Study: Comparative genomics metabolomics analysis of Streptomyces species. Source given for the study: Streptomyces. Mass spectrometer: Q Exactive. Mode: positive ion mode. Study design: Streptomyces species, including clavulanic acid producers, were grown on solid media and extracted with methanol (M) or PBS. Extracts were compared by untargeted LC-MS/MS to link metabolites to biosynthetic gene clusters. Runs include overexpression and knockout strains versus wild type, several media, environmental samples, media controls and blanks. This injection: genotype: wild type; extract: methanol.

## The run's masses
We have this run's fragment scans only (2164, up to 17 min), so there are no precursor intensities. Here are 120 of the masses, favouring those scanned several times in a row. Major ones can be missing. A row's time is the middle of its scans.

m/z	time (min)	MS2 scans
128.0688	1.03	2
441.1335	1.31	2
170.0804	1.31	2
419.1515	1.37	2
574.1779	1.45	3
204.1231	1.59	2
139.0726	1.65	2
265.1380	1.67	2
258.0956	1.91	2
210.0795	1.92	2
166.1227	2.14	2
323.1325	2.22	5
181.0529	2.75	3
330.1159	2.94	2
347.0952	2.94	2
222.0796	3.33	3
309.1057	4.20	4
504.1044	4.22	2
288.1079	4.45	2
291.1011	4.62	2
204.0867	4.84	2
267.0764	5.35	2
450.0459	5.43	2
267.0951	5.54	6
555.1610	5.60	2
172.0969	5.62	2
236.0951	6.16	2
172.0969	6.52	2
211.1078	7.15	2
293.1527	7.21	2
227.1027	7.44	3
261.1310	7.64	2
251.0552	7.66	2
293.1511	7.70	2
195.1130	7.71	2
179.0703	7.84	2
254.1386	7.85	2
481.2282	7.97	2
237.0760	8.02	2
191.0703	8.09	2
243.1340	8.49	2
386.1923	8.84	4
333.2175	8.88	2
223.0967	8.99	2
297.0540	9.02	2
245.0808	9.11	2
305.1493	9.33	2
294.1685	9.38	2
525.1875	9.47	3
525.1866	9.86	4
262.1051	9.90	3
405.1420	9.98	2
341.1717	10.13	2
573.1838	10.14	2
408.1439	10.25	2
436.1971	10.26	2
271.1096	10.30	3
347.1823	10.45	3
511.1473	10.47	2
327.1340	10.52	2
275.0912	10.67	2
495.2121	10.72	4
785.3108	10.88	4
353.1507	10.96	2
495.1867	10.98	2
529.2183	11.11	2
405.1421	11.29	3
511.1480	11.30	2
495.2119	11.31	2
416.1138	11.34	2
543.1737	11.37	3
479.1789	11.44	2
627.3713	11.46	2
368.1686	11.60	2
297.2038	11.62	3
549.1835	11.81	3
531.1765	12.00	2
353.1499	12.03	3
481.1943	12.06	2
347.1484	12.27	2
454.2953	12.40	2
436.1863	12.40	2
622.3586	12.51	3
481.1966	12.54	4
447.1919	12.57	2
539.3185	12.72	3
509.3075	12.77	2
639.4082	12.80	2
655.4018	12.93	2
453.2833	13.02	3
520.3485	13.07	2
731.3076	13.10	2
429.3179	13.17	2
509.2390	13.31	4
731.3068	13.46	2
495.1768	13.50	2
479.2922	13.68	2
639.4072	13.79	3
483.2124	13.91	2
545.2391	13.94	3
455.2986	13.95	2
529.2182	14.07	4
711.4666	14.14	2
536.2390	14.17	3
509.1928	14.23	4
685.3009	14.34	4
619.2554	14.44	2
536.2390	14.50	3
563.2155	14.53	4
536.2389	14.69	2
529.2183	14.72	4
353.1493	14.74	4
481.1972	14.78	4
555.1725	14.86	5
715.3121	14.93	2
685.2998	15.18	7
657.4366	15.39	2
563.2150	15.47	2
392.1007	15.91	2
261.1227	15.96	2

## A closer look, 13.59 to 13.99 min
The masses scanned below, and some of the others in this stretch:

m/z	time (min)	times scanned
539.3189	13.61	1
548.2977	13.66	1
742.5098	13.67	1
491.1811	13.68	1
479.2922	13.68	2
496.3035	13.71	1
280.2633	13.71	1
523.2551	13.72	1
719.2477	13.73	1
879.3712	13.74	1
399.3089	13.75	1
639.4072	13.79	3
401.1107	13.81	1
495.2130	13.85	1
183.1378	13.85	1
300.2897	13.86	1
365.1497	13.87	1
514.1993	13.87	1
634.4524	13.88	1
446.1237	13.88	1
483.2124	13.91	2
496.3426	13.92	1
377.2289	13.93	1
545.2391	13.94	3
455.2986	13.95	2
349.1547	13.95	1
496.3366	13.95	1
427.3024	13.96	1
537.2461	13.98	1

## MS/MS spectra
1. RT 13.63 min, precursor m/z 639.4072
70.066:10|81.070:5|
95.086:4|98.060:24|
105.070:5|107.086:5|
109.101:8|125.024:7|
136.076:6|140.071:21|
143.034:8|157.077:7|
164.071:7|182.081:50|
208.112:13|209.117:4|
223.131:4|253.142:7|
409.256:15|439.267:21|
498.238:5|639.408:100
Small ions: 157.077 C10H9N2+, 140.071 C7H10NO2+, 136.076 C8H10NO+, 125.024 C6H5O3+, 109.101 C8H13+, 107.086 C8H11+, 105.070 C8H9+, 98.060 C5H8NO+, 95.086 C7H11+, 81.070 C6H9+.

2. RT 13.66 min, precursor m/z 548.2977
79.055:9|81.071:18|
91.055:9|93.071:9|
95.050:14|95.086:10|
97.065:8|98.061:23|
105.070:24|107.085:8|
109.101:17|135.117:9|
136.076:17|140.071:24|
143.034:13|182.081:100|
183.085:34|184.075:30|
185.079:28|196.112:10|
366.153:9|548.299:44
Small ions: 143.034 C6H7O4+, 140.071 C7H10NO2+, 136.076 C8H10NO+, 135.117 C10H15+, 109.101 C8H13+, 107.085 C8H11+, 105.070 C8H9+, 98.061 C5H8NO+, 97.065 C6H9O+, 95.086 C7H11+, 95.050 C6H7O+, 93.071 C7H9+.

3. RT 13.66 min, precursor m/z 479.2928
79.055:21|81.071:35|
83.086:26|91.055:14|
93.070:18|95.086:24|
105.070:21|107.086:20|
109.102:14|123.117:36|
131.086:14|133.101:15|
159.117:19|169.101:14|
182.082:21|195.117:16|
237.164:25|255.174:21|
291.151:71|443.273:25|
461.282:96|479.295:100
Ranked ion formulas (unconfirmed): C27H44O5P+, score 0.35. Precursor loses 2 H2O to 443.273. Small ions: 159.117 C12H15+, 133.101 C10H13+, 131.086 C10H11+, 123.117 C9H15+, 109.102 C8H13+, 107.086 C8H11+, 105.070 C8H9+, 95.086 C7H11+, 93.070 C7H9+, 91.055 C7H7+, 83.086 C6H11+, 81.071 C6H9+, 79.055 C6H7+.

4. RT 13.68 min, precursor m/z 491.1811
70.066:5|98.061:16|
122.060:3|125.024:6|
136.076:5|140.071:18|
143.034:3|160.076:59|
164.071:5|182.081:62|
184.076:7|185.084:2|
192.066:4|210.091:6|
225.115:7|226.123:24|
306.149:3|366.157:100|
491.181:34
Ion C27H27N2O7+, likely [M+H]+ of C27H26N2O7; structure open. Estimated probability 0.85.
Annotated peaks:
70.066 C4H8N+
98.061 C5H8NO+
125.024 C6H5O3+
136.076 C8H10NO+
140.071 C7H10NO2+
160.076 C10H10NO+
164.071 C9H10NO2+
182.081 C9H12NO3+
184.076 C12H10NO+
210.091 C14H12NO+
226.123 C15H16NO+
366.157 C21H22N2O4+•
491.181 precursor

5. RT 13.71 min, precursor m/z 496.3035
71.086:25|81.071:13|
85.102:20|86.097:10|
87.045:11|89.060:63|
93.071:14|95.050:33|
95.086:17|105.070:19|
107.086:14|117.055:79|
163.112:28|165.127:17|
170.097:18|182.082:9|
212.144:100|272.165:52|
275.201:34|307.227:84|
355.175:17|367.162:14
Small ions: 170.097 C12H12N+, 165.127 C11H17O+, 163.112 C11H15O+, 117.055 C5H9O3+, 107.086 C8H11+, 105.070 C8H9+, 95.086 C7H11+, 95.050 C6H7O+, 93.071 C7H9+, 89.060 C4H9O2+, 87.045 C4H7O2+, 86.097 C5H12N+, 85.102 C6H13+, 81.071 C6H9+.

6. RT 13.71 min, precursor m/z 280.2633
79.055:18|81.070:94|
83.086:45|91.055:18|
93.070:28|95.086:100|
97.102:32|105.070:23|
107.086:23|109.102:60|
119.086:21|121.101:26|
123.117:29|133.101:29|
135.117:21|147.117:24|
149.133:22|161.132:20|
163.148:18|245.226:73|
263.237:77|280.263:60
Ion formula C18H34NO+; adduct and structure open. Estimated probability 0.99. Likely class: Fatty Acyls.
Annotated peaks:
79.055 C6H7+
81.070 C6H9+
83.086 C6H11+
91.055 C7H7+
93.070 C7H9+
95.086 C7H11+
97.102 C7H13+
105.070 C8H9+
107.086 C8H11+
109.102 C8H13+
119.086 C9H11+
121.101 C9H13+
123.117 C9H15+
133.101 C10H13+
135.117 C10H15+
147.117 C11H15+
149.133 C11H17+
163.148 C12H19+
245.226 C18H29+ (loss of H2O + NH3)
263.237 C18H31O+ (loss of NH3)
280.263 precursor

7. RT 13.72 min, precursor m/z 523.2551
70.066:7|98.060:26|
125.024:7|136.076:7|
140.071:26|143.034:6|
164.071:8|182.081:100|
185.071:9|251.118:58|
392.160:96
Ranked ion formulas (unconfirmed): C28H35N4O6+, score 0.15. Small ions: 143.034 C6H7O4+, 140.071 C7H10NO2+, 136.076 C8H10NO+, 125.024 C6H5O3+, 98.060 C5H8NO+.

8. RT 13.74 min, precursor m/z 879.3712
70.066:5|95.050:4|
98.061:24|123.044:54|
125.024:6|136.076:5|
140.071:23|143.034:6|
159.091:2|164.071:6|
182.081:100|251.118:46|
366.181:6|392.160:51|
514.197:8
Small ions: 140.071 C7H10NO2+, 136.076 C8H10NO+, 125.024 C6H5O3+, 123.044 C7H7O2+, 98.061 C5H8NO+.

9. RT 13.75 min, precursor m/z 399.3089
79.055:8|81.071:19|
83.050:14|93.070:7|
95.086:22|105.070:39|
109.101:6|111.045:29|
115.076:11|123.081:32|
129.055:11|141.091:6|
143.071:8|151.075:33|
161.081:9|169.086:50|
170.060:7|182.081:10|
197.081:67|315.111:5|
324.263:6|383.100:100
Small ions: 161.081 C7H13O4+, 143.071 C7H11O3+, 141.091 C8H13O2+, 129.055 C6H9O3+, 123.081 C8H11O+, 115.076 C6H11O2+, 111.045 C6H7O2+, 109.101 C8H13+, 105.070 C8H9+, 95.086 C7H11+, 93.070 C7H9+, 83.050 C5H7O+, 81.071 C6H9+, 79.055 C6H7+.

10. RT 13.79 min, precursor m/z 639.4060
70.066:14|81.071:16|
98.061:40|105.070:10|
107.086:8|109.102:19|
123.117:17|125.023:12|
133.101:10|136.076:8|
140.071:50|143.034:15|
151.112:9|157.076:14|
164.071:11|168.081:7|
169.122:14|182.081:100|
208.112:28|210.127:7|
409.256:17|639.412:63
Ranked ion formulas (unconfirmed): C30H59N2O12+, score 0.18. Small ions: 169.122 C10H17O2+, 157.076 C10H9N2+, 151.112 C10H15O+, 140.071 C7H10NO2+, 136.076 C8H10NO+, 133.101 C10H13+, 125.023 C6H5O3+, 123.117 C9H15+, 109.102 C8H13+, 107.086 C8H11+, 105.070 C8H9+, 98.061 C5H8NO+, 81.071 C6H9+, 70.066 C4H8N+.

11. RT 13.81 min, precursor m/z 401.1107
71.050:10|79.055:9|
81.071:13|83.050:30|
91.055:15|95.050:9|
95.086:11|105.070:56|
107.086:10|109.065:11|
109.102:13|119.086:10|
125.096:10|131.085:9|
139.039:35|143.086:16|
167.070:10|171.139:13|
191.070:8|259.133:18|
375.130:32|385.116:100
Ranked ion formulas (unconfirmed): C16H22N2O8P+, score 0.56; C17H22ClN2O7+, score 0.09. If right, neutral C16H21N2O8P, [M+H]+. If C16H22N2O8P+: assigned product ions: 171.139 C10H19O2+, 167.070 C9H11O3+, 143.086 C11H11+, 139.039 C7H7O3+, 131.085 C10H11+, 125.096 C8H13O+, 119.086 C9H11+, 109.102 C8H13+, 109.065 C7H9O+, 107.086 C8H11+, 105.070 C8H9+, 95.086 C7H11+, 95.050 C6H7O+, 91.055 C7H7+, 83.050 C5H7O+, 81.071 C6H9+, 79.055 C6H7+, 71.050 C4H7O+.

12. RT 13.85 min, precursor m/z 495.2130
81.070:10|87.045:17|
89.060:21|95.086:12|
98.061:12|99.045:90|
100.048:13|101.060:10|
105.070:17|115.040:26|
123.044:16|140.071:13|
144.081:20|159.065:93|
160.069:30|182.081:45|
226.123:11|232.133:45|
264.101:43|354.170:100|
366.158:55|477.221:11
Ranked ion formulas (unconfirmed): C27H31N2O7+, score 0.43. Small ions: 159.065 C7H11O4+, 144.081 C10H10N+, 140.071 C7H10NO2+, 123.044 C7H7O2+, 115.040 C5H7O3+, 105.070 C8H9+, 101.060 C5H9O2+, 99.045 C5H7O2+, 98.061 C5H8NO+, 95.086 C7H11+, 89.060 C4H9O2+, 87.045 C4H7O2+, 81.070 C6H9+.

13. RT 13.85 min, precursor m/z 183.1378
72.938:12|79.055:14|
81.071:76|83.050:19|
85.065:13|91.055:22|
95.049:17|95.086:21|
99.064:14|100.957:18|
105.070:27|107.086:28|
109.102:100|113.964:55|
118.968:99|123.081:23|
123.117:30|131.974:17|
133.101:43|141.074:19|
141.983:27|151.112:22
Precursor loses CH4O to 151.112, C2H4O2 to 123.117. Small ions: 151.112 C10H15O+, 123.117 C9H15+, 123.081 C8H11O+, 109.102 C8H13+, 107.086 C8H11+, 95.086 C7H11+, 95.049 C6H7O+, 85.065 C5H9O+, 83.050 C5H7O+, 81.071 C6H9+.

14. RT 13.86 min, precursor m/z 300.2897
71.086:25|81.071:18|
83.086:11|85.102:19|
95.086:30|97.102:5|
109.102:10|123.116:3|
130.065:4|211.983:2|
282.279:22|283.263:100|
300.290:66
[M+H]+ of C18H37NO2; probably Palmitoylethanolamide, CCCCCCCCCCCCCCCC(=O)NCCO or a near isomer. Estimated probability 0.76. Likely class: Organonitrogen compounds.
Annotated peaks:
71.086 C5H11+
81.071 C6H9+
83.086 C6H11+
85.102 C6H13+
95.086 C7H11+
97.102 C7H13+
109.102 C8H13+
282.279 C18H36NO+ (loss of H2O)
283.263 C18H35O2+ (loss of NH3)
300.290 precursor

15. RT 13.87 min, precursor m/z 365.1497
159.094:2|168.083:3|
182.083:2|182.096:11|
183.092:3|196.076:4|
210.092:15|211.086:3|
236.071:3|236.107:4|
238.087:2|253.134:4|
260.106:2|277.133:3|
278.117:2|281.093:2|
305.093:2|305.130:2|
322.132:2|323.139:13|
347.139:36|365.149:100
Ion C21H21N2O4+, likely [M+H]+ of C21H20N2O4; structure open. Estimated probability 0.89.
Annotated peaks:
182.083 C9H12NO3+
182.096 C13H12N+
183.092 C12H11N2+
196.076 C13H10NO+
210.092 C14H12NO+
236.071 C15H10NO2+
236.107 C16H14NO+
238.087 C15H12NO2+
253.134 C16H17N2O+
277.133 C18H17N2O+ (loss of C3H4O3)
278.117 C18H16NO2+ (loss of C3H5NO2)
281.093 C16H13N2O3+ (loss of C5H8O)
305.093 C18H13N2O3+ (loss of C3H8O)
305.130 C19H17N2O2+ (loss of C2H4O2)
323.139 C19H19N2O3+ (loss of C2H2O)
347.139 C21H19N2O3+ (loss of H2O)
365.149 precursor

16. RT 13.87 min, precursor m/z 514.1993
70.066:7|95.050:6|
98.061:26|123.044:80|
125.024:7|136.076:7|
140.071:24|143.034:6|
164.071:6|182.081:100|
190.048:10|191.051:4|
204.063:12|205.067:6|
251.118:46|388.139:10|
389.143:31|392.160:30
Small ions: 143.034 C6H7O4+, 140.071 C7H10NO2+, 136.076 C8H10NO+, 125.024 C6H5O3+, 123.044 C7H7O2+, 98.061 C5H8NO+, 95.050 C6H7O+.

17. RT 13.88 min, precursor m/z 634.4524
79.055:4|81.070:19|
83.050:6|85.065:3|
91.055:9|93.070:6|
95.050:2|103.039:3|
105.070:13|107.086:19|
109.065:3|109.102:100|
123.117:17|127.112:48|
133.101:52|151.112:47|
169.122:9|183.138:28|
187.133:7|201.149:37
Ranked ion formulas (unconfirmed): C33H64NO10+, score 0.73. If C33H64NO10+: fragments: 201.149 C11H21O3+, 187.133 C10H19O3+, 183.138 C11H19O2+, 169.122 C10H17O2+, 151.112 C10H15O+, 133.101 C10H13+, 127.112 C8H15O+, 123.117 C9H15+, 109.102 C8H13+, 107.086 C8H11+, 105.070 C8H9+, 93.070 C7H9+, 91.055 C7H7+, 83.050 C5H7O+, 81.070 C6H9+, 79.055 C6H7+.

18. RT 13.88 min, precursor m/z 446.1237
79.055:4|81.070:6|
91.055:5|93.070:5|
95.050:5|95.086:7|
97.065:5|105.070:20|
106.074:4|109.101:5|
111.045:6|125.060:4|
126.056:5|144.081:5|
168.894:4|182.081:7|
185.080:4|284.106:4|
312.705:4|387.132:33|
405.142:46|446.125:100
Small ions: 144.081 C10H10N+, 126.056 C6H8NO2+, 125.060 C7H9O2+, 111.045 C6H7O2+, 109.101 C8H13+, 105.070 C8H9+, 97.065 C6H9O+, 95.086 C7H11+, 95.050 C6H7O+, 93.070 C7H9+, 91.055 C7H7+, 81.070 C6H9+, 79.055 C6H7+.

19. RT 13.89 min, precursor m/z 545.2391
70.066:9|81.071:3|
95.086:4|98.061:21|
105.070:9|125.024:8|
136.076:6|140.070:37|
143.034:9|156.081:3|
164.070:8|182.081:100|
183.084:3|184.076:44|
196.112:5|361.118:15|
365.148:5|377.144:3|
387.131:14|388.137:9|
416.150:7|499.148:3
Small ions: 143.034 C6H7O4+, 136.076 C8H10NO+, 125.024 C6H5O3+, 105.070 C8H9+, 98.061 C5H8NO+.

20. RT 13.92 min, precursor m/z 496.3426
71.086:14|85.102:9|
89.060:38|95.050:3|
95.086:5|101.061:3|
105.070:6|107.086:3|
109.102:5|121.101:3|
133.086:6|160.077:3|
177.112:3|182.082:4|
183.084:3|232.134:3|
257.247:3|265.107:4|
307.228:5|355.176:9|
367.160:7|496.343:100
Ion formula probably C31H46NO4+. This spectrum alone may not be enough to confirm it. Estimated probability 0.65.
Annotated peaks:
71.086 C5H11+
85.102 C6H13+
95.050 C6H7O+
95.086 C7H11+
101.061 C5H9O2+
105.070 C8H9+
107.086 C8H11+
109.102 C8H13+
121.101 C9H13+
160.077 C10H10NO+
182.082 C9H12NO3+
232.134 C14H18NO2+
307.228 C19H31O3+
496.343 precursor

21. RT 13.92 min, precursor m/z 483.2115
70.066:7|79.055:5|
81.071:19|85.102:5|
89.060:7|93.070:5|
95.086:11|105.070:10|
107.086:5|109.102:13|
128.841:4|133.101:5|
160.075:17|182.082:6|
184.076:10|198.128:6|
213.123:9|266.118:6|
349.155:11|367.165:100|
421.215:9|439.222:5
Small ions: 133.101 C10H13+, 109.102 C8H13+, 105.070 C8H9+, 95.086 C7H11+, 89.060 C4H9O2+, 81.071 C6H9+.

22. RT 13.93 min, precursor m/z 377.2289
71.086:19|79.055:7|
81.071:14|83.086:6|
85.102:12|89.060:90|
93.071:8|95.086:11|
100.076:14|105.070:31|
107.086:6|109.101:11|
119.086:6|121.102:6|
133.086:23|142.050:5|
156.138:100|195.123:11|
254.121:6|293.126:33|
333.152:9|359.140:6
Ranked ion formulas (unconfirmed): C17H33N2O7+, score 0.13. Small ions: 156.138 C9H18NO+, 133.086 C6H13O3+, 121.102 C9H13+, 119.086 C9H11+, 109.101 C8H13+, 107.086 C8H11+, 105.070 C8H9+, 100.076 C5H10NO+, 95.086 C7H11+, 93.071 C7H9+, 89.060 C4H9O2+, 85.102 C6H13+, 83.086 C6H11+, 81.071 C6H9+.

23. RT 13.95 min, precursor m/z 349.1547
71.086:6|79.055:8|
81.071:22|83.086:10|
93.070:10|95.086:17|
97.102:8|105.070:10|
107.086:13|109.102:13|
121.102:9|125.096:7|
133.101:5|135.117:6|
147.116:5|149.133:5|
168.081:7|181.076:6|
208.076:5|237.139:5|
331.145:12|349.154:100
Ion formula probably C21H21N2O3+. Estimated probability 0.66.
Annotated peaks:
71.086 C5H11+
79.055 C6H7+
81.071 C6H9+
83.086 C6H11+
93.070 C7H9+
95.086 C7H11+
97.102 C7H13+
105.070 C8H9+
107.086 C8H11+
109.102 C8H13+
121.102 C9H13+
125.096 C8H13O+
133.101 C10H13+
135.117 C10H15+
168.081 C12H10N+
181.076 C12H9N2+
208.076 C14H10NO+
237.139 C16H17N2+
331.145 C21H19N2O2+ (loss of H2O)
349.154 precursor

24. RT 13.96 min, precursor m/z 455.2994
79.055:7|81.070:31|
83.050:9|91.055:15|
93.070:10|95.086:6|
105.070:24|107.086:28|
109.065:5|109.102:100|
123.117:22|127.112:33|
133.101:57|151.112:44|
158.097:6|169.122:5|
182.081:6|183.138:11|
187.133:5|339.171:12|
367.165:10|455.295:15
Ranked ion formulas (unconfirmed): C25H43O7+, score 0.31. Small ions: 169.122 C10H17O2+, 158.097 C11H12N+, 151.112 C10H15O+, 133.101 C10H13+, 127.112 C8H15O+, 123.117 C9H15+, 109.102 C8H13+, 109.065 C7H9O+, 107.086 C8H11+, 105.070 C8H9+, 95.086 C7H11+, 93.070 C7H9+, 91.055 C7H7+, 83.050 C5H7O+, 81.070 C6H9+, 79.055 C6H7+.

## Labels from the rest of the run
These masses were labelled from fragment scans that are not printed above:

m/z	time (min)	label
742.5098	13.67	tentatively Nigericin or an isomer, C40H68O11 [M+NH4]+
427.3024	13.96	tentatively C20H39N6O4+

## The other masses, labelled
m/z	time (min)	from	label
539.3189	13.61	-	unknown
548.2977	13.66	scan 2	unknown
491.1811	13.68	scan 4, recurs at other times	probably C27H26N2O7 [M+H]+ (perhaps background, or a peak's tail)
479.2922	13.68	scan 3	unknown
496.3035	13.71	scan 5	unknown
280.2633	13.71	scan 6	C18H34NO+
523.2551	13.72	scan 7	unknown
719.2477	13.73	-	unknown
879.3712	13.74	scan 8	unknown
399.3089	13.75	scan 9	unknown
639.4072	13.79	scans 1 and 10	unknown
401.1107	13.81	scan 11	unknown
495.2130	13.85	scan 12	unknown
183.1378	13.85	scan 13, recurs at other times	unknown (perhaps background, or a peak's tail)
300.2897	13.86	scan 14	likely Palmitoylethanolamide or an isomer, C18H37NO2 [M+H]+
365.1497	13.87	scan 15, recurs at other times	probably C21H20N2O4 [M+H]+ (perhaps background, or a peak's tail)
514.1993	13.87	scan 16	unknown
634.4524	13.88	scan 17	unknown
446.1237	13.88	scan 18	unknown
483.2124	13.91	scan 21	unknown
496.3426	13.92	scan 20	tentatively C31H46NO4+
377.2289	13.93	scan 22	unknown
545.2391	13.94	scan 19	unknown
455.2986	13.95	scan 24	unknown
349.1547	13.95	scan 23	tentatively C21H21N2O3+
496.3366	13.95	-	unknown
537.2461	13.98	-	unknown